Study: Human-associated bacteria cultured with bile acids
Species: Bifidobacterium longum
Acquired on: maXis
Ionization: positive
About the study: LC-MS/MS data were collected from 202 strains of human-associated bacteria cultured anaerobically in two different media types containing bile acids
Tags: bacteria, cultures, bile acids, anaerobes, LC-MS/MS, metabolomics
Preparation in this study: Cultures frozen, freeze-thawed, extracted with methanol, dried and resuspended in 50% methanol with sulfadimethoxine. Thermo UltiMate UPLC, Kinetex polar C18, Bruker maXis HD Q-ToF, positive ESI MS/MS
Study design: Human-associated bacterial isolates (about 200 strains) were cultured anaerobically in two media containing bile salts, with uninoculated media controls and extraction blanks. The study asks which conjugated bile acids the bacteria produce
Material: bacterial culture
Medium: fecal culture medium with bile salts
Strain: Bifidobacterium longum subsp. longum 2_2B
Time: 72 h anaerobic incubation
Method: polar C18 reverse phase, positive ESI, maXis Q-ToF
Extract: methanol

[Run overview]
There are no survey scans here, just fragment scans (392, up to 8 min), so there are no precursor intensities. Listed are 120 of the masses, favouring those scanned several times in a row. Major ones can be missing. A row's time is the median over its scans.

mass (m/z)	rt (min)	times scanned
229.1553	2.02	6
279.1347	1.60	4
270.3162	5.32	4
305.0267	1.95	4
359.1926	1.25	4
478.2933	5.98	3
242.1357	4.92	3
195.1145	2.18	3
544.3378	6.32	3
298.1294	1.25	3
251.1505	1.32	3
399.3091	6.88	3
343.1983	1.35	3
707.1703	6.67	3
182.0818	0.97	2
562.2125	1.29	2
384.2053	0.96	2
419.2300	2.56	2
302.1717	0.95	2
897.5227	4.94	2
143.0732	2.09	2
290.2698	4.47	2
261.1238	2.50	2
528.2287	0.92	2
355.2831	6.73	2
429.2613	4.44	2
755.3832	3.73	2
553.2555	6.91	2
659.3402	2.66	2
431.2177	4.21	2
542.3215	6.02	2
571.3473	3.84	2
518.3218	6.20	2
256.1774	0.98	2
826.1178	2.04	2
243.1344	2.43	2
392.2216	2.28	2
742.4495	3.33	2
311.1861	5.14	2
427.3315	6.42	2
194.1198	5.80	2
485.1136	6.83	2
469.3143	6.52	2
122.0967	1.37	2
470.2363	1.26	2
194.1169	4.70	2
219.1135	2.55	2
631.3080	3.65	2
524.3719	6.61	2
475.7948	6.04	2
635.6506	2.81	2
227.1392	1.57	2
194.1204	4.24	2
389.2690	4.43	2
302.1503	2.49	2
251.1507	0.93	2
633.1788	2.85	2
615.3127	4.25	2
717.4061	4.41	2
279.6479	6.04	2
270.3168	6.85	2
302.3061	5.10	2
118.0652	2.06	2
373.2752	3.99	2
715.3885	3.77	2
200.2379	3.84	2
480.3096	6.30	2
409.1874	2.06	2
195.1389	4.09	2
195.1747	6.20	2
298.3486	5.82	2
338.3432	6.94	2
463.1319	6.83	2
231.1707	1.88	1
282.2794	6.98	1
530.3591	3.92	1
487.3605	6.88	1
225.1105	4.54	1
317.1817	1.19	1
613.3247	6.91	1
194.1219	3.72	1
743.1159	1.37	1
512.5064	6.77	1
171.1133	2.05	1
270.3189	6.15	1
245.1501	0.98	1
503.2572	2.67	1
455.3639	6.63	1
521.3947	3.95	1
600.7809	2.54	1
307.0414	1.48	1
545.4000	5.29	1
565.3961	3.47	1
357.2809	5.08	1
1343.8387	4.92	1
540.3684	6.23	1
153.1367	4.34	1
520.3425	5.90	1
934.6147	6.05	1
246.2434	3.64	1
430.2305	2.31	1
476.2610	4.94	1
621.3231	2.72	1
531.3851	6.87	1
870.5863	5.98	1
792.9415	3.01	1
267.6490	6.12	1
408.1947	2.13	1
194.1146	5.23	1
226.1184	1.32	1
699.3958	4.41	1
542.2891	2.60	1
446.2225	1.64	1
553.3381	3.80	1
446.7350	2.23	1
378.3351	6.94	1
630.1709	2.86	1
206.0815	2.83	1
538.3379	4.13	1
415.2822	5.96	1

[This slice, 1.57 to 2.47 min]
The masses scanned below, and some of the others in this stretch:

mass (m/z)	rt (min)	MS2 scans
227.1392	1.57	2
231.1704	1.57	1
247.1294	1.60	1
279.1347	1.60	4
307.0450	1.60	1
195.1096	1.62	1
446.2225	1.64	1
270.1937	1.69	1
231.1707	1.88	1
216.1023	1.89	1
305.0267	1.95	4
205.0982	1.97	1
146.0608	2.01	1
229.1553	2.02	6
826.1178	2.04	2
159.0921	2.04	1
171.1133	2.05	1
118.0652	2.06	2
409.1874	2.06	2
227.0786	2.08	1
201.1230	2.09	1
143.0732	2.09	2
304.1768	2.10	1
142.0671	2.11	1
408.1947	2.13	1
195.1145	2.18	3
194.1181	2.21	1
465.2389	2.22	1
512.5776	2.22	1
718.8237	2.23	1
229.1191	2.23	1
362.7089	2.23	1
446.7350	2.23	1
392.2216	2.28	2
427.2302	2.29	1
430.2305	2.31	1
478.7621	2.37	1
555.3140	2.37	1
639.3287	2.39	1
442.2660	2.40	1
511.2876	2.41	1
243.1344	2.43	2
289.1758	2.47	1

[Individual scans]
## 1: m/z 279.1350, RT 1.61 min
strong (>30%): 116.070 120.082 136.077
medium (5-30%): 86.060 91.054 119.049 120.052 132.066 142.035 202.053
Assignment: Ion C14H19N2O4+, likely [M+H]+ of C14H18N2O4; structure open.

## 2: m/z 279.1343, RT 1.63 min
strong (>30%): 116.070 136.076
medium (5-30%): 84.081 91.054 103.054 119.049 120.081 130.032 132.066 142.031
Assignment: [M+H]+ of C14H18N2O4; a weak lead is tyrosyl-proline, NC(Cc1ccc(O)cc1)C(=O)N1CCCC1C(=O)O or something close to it. Estimated probability 0.63.
Peak formulas, by exact mass: 136.076 = C8H10NO+ | 132.066 = C5H10NO3+ | 120.081 = C8H10N+ | 119.049 = C8H7O+ | 116.070 = C5H10NO2+ | 103.054 = C8H7+ | 91.054 = C7H7+ | 84.081 = C5H10N+

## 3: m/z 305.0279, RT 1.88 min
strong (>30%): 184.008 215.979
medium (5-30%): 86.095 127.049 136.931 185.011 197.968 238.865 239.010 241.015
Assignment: Ion formula C10H13N2O5S2+; adduct and structure open. A better scan would help confirm this.

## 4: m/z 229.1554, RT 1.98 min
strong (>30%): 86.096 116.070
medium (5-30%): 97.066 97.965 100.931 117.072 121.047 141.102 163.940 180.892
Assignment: [M+H]+ of C11H20N2O3; a weak lead is H-Ile-Pro-OH, CCC(C)C(N)C(=O)N1CCCC1C(=O)O or something close to it. Estimated probability 0.56.
Structure candidates for C11H20N2O3 [M+H]+, most likely first: H-Ile-Pro-OH, CCC(C)C(N)C(=O)N1CCCC1C(=O)O 0.23 | Leucylproline, CC(C)CC(N)C(=O)N1CCCC1C(=O)O 0.12 | something else 0.65
Peak formulas, by exact mass: 141.102 = C7H13N2O+ (loss of C4H8O2) | 116.070 = C5H10NO2+ | 97.066 = C6H9O+ | 86.096 = C5H12N+

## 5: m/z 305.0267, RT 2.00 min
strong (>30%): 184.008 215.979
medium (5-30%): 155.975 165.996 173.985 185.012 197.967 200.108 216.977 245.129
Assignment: Ion C10H13N2O5S2+, likely [M+H]+ of C10H12N2O5S2; structure open. Estimated probability 0.91.
Structure candidates for C10H12N2O5S2 [M+H]+, most likely first: NC(CSCCC(=O)c1nc(C(=O)O)cs1)C(=O)O (in silico) 0.22 | something else 0.78
Peak formulas, by exact mass: 215.979 = C7H6NO3S2+ (loss of C3H7NO2) | 197.967 = C7H4NO2S2+ | 173.985 = C5H4NO4S+ | 165.996 = C7H4NO2S+

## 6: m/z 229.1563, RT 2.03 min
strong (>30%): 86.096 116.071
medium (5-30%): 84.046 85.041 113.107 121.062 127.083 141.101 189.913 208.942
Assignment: Ion C11H21N2O3+, likely [M+H]+ of C11H20N2O3; structure open. A better scan would help confirm this. Estimated probability 0.85.
Structure candidates for C11H20N2O3 [M+H]+, most likely first: H-Ile-Pro-OH, CCC(C)C(N)C(=O)N1CCCC1C(=O)O 0.10 | Leucylproline, CC(C)CC(N)C(=O)N1CCCC1C(=O)O 0.05 | something else 0.85
Peak formulas, by exact mass: 116.071 = C5H10NO2+ | 113.107 = C6H13N2+ | 86.096 = C5H12N+

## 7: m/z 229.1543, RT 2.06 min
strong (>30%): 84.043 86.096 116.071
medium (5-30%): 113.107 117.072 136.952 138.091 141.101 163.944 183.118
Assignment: Ion C11H21N2O3+, likely [M+H]+ of C11H20N2O3; structure open. Estimated probability 0.89.
Structure candidates for C11H20N2O3 [M+H]+, most likely first: H-Ile-Pro-OH, CCC(C)C(N)C(=O)N1CCCC1C(=O)O 0.17 | Leucylproline, CC(C)CC(N)C(=O)N1CCCC1C(=O)O 0.04 | something else 0.79
Peak formulas, by exact mass: 138.091 = C8H12NO+ (loss of C3H9NO2) | 116.071 = C5H10NO2+ | 113.107 = C6H13N2+ | 86.096 = C5H12N+

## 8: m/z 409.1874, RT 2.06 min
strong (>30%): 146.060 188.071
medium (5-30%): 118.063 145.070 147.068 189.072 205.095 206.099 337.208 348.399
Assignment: Ion C22H25N4O4+, likely [M+H]+ of C22H24N4O4; structure open. Estimated probability 0.87.
Peak formulas, by exact mass: 188.071 = C11H10NO2+ | 146.060 = C9H8NO+

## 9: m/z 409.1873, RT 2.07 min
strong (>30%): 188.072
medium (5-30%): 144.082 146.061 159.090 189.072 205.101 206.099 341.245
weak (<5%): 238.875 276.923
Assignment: Ion formula C22H25N4O4+; adduct and structure open. A better scan would help confirm this.

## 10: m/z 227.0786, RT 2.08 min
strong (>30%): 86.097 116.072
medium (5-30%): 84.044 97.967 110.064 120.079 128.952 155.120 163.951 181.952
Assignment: By mass alone: 86.097 C5H12N+, 84.044 C4H6NO+. Possible markers: 86.097 (leucine or isoleucine immonium), 84.044 (glutamate or glutamine fragment).

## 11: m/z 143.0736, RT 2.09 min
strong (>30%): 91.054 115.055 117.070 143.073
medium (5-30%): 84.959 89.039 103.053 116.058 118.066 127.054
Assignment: By mass alone: 127.054 C10H7+, 115.055 C9H7+, 89.039 C7H5+.

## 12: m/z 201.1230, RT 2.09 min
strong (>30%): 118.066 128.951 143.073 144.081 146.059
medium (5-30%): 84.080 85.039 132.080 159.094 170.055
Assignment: Best ion formula, uncertain: C9H17N2O3+. Much of the strong signal is not assigned to this ion.

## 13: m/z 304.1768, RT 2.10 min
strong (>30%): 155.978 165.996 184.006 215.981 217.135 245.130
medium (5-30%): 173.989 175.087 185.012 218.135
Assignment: Best ion formula, uncertain: C15H22N5O2+. A better scan would help confirm this. Much of the strong signal is not assigned to this ion.

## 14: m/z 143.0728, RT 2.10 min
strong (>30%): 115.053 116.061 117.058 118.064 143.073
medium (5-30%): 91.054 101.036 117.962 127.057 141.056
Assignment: Losses from the precursor: HCN to 116.061. By mass alone: 115.053 C9H7+.

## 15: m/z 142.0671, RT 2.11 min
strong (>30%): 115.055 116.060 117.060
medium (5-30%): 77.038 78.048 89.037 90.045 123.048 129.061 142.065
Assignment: By mass alone: 115.055 C9H7+.

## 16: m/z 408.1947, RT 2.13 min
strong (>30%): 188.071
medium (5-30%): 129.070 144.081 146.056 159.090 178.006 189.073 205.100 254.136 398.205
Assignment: By mass alone: 144.081 C10H10N+, 129.070 C10H9+.

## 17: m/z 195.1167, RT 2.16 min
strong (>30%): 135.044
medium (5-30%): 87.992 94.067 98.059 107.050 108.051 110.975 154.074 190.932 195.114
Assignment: Unassigned.

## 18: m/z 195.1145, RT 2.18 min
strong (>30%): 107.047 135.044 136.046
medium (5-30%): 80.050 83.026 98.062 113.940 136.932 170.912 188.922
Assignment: By mass alone: 80.050 C5H6N+.

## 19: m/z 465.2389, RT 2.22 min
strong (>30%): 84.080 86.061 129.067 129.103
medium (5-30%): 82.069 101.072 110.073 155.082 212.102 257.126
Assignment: By mass alone: 86.061 C4H8NO+, 84.080 C5H10N+. Possible markers: 84.080 (lysine or pipecolate immonium).

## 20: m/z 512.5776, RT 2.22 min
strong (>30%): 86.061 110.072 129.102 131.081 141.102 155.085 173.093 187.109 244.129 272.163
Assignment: By mass alone: 155.085 C12H11+, 131.081 C5H11N2O2+, 86.061 C4H8NO+.

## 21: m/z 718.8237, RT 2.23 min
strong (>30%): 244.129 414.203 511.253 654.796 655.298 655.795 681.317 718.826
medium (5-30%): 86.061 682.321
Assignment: By mass alone: 86.061 C4H8NO+.

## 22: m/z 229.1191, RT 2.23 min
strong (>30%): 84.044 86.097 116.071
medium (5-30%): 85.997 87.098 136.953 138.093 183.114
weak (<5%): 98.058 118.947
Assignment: Ion formula C10H17N2O4+; adduct and structure open. A better scan would help confirm this. Estimated probability 0.97.
Structure candidates for C10H16N2O4 [M+H]+, most likely first: 3-(3,6-dioxo-5-propan-2-ylpiperazin-2-yl)propanoic acid, CC(C)C1NC(=O)C(CCC(=O)O)NC1=O 0.17 | Pyroglutamylvaline, CC(C)C(NC(=O)C1CCC(=O)N1)C(=O)O 0.12 | something else 0.71
Peak formulas, by exact mass: 116.071 = C5H10NO2+ | 86.097 = C5H12N+ | 84.044 = C4H6NO+

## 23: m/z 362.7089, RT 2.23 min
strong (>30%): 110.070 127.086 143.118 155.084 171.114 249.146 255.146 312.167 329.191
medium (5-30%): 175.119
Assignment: By mass alone: 143.118 C7H15N2O+.

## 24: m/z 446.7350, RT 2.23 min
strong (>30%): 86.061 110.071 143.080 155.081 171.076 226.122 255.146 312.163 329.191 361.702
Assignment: By mass alone: 86.061 C4H8NO+.

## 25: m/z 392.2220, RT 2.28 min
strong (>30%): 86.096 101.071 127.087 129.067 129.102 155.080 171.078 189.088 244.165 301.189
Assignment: By mass alone: 127.087 C6H11N2O+, 101.071 C4H9N2O+, 86.096 C5H12N+. Possible markers: 86.096 (leucine or isoleucine immonium).

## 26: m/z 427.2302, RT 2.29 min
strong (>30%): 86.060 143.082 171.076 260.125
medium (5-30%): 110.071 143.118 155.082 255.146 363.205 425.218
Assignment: By mass alone: 171.076 C7H11N2O3+, 110.071 C5H8N3+, 86.060 C4H8NO+. Possible markers: 110.071 (histidine immonium).

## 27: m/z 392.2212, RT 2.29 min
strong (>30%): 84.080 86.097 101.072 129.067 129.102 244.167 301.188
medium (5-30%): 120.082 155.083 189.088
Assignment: By mass alone: 101.072 C4H9N2O+, 86.097 C5H12N+, 84.080 C5H10N+. Possible markers: 86.097 (leucine or isoleucine immonium), 84.080 (lysine or pipecolate immonium).

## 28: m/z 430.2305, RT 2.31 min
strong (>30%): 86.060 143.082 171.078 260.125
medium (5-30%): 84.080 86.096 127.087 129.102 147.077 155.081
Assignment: Best ion formula, uncertain: C18H32N5O7+. Estimated probability 0.58.
Peak formulas, by exact mass: 260.125 = C10H18N3O5+ | 155.081 = C7H11N2O2+ | 147.077 = C5H11N2O3+ | 143.082 = C6H11N2O2+ | 129.102 = C6H13N2O+ | 127.087 = C6H11N2O+ | 86.096 = C5H12N+ | 86.060 = C4H8NO+ | 84.080 = C5H10N+

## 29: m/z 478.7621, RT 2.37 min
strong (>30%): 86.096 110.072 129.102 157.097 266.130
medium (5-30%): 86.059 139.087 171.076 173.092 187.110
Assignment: By mass alone: 173.092 C7H13N2O3+, 171.076 C7H11N2O3+, 139.087 C7H11N2O+, 129.102 C6H13N2O+, 86.096 C5H12N+, 86.059 C4H8NO+. Possible markers: 86.096 (leucine or isoleucine immonium).

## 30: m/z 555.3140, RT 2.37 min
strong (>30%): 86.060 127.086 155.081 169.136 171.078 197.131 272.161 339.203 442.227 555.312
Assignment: By mass alone: 86.060 C4H8NO+.

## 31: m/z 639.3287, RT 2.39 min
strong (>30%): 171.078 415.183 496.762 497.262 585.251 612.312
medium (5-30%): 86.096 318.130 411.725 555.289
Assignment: By mass alone: 86.096 C5H12N+. Possible markers: 86.096 (leucine or isoleucine immonium).

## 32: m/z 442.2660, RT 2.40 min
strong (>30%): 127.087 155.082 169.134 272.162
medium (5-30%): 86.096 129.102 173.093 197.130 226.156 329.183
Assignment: Best ion formula, uncertain: C20H36N5O6+. Estimated probability 0.57.
Structure candidates for C20H35N5O6 [M+H]+, most likely first: CC(C)CC(N)C(=O)N1CCCC1C(=O)NCC(=O)NC(C(=O)NCC(=O)O)C(C)C 0.09 | CCC(C)C1NC(=O)C(C(C)O)NC(=O)CN(C)C(=O)C(C(C)C)NC(=O)CNC1=O (in silico) 0.05 | CC(C)CC(NC(=O)C1CCCN1C(=O)CN)C(=O)NCC(=O)NC(C(=O)O)C(C)C 0.05 | something else 0.81
Peak formulas, by exact mass: 173.093 = C7H13N2O3+ | 155.082 = C7H11N2O2+ | 129.102 = C6H13N2O+ | 127.087 = C6H11N2O+ | 86.096 = C5H12N+

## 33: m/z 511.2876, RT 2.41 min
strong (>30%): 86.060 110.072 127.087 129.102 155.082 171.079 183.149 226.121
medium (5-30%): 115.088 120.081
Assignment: Best ion formula, uncertain: C23H39N6O7+. Estimated probability 0.55.
Peak formulas, by exact mass: 183.149 = C10H19N2O+ | 171.079 = C10H9N3+• | 155.082 = C7H11N2O2+ | 129.102 = C6H13N2O+ | 127.087 = C6H11N2O+ | 120.081 = C8H10N+ | 110.072 = C5H8N3+ | 86.060 = C4H8NO+

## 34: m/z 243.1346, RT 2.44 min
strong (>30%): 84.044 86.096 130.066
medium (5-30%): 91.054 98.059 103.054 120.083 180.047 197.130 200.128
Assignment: Ion C11H19N2O4+, likely [M+H]+ of C11H18N2O4; structure open. Estimated probability 0.74.
Peak formulas, by exact mass: 200.128 = C10H18NO3+ (loss of HNCO) | 130.066 = C9H8N+ | 103.054 = C8H7+ | 98.059 = C5H8NO+ | 91.054 = C7H7+ | 86.096 = C5H12N+ | 84.044 = C4H6NO+

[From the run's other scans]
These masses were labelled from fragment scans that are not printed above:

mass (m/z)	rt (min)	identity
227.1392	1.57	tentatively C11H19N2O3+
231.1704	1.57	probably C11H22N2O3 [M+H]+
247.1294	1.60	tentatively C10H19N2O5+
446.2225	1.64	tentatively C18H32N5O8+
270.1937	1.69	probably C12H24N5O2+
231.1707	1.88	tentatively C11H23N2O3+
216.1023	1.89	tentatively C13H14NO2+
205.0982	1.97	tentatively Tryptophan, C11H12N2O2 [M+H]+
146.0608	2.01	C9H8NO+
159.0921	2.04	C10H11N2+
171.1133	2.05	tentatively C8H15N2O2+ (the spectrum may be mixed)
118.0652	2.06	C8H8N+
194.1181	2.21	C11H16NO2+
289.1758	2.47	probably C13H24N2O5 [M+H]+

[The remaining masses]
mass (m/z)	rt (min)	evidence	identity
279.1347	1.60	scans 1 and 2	tentatively tyrosyl-proline or an isomer, C14H18N2O4 [M+H]+
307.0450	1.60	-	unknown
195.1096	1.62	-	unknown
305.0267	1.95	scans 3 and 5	probably C10H12N2O5S2 [M+H]+
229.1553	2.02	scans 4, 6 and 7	tentatively H-Ile-Pro-OH or an isomer, C11H20N2O3 [M+H]+
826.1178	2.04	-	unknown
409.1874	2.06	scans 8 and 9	probably C22H24N4O4 [M+H]+
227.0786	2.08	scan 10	unknown
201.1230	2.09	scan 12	tentatively C9H17N2O3+ (the spectrum may be mixed)
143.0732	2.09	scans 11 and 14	unknown
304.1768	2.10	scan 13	tentatively C15H22N5O2+ (the spectrum may be mixed)
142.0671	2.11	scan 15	unknown
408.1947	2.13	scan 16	unknown
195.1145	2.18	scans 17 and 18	unknown
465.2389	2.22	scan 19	unknown
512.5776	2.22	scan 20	unknown
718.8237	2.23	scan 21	unknown
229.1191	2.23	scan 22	probably C10H17N2O4+
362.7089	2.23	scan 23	unknown
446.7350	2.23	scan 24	unknown
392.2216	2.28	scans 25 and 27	unknown
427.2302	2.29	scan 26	unknown
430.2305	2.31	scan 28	tentatively C18H32N5O7+
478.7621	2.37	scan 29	unknown
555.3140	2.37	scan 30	unknown
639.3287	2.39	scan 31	unknown
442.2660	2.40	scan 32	tentatively C20H36N5O6+
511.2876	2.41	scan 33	tentatively C23H39N6O7+
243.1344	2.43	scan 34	probably C11H18N2O4 [M+H]+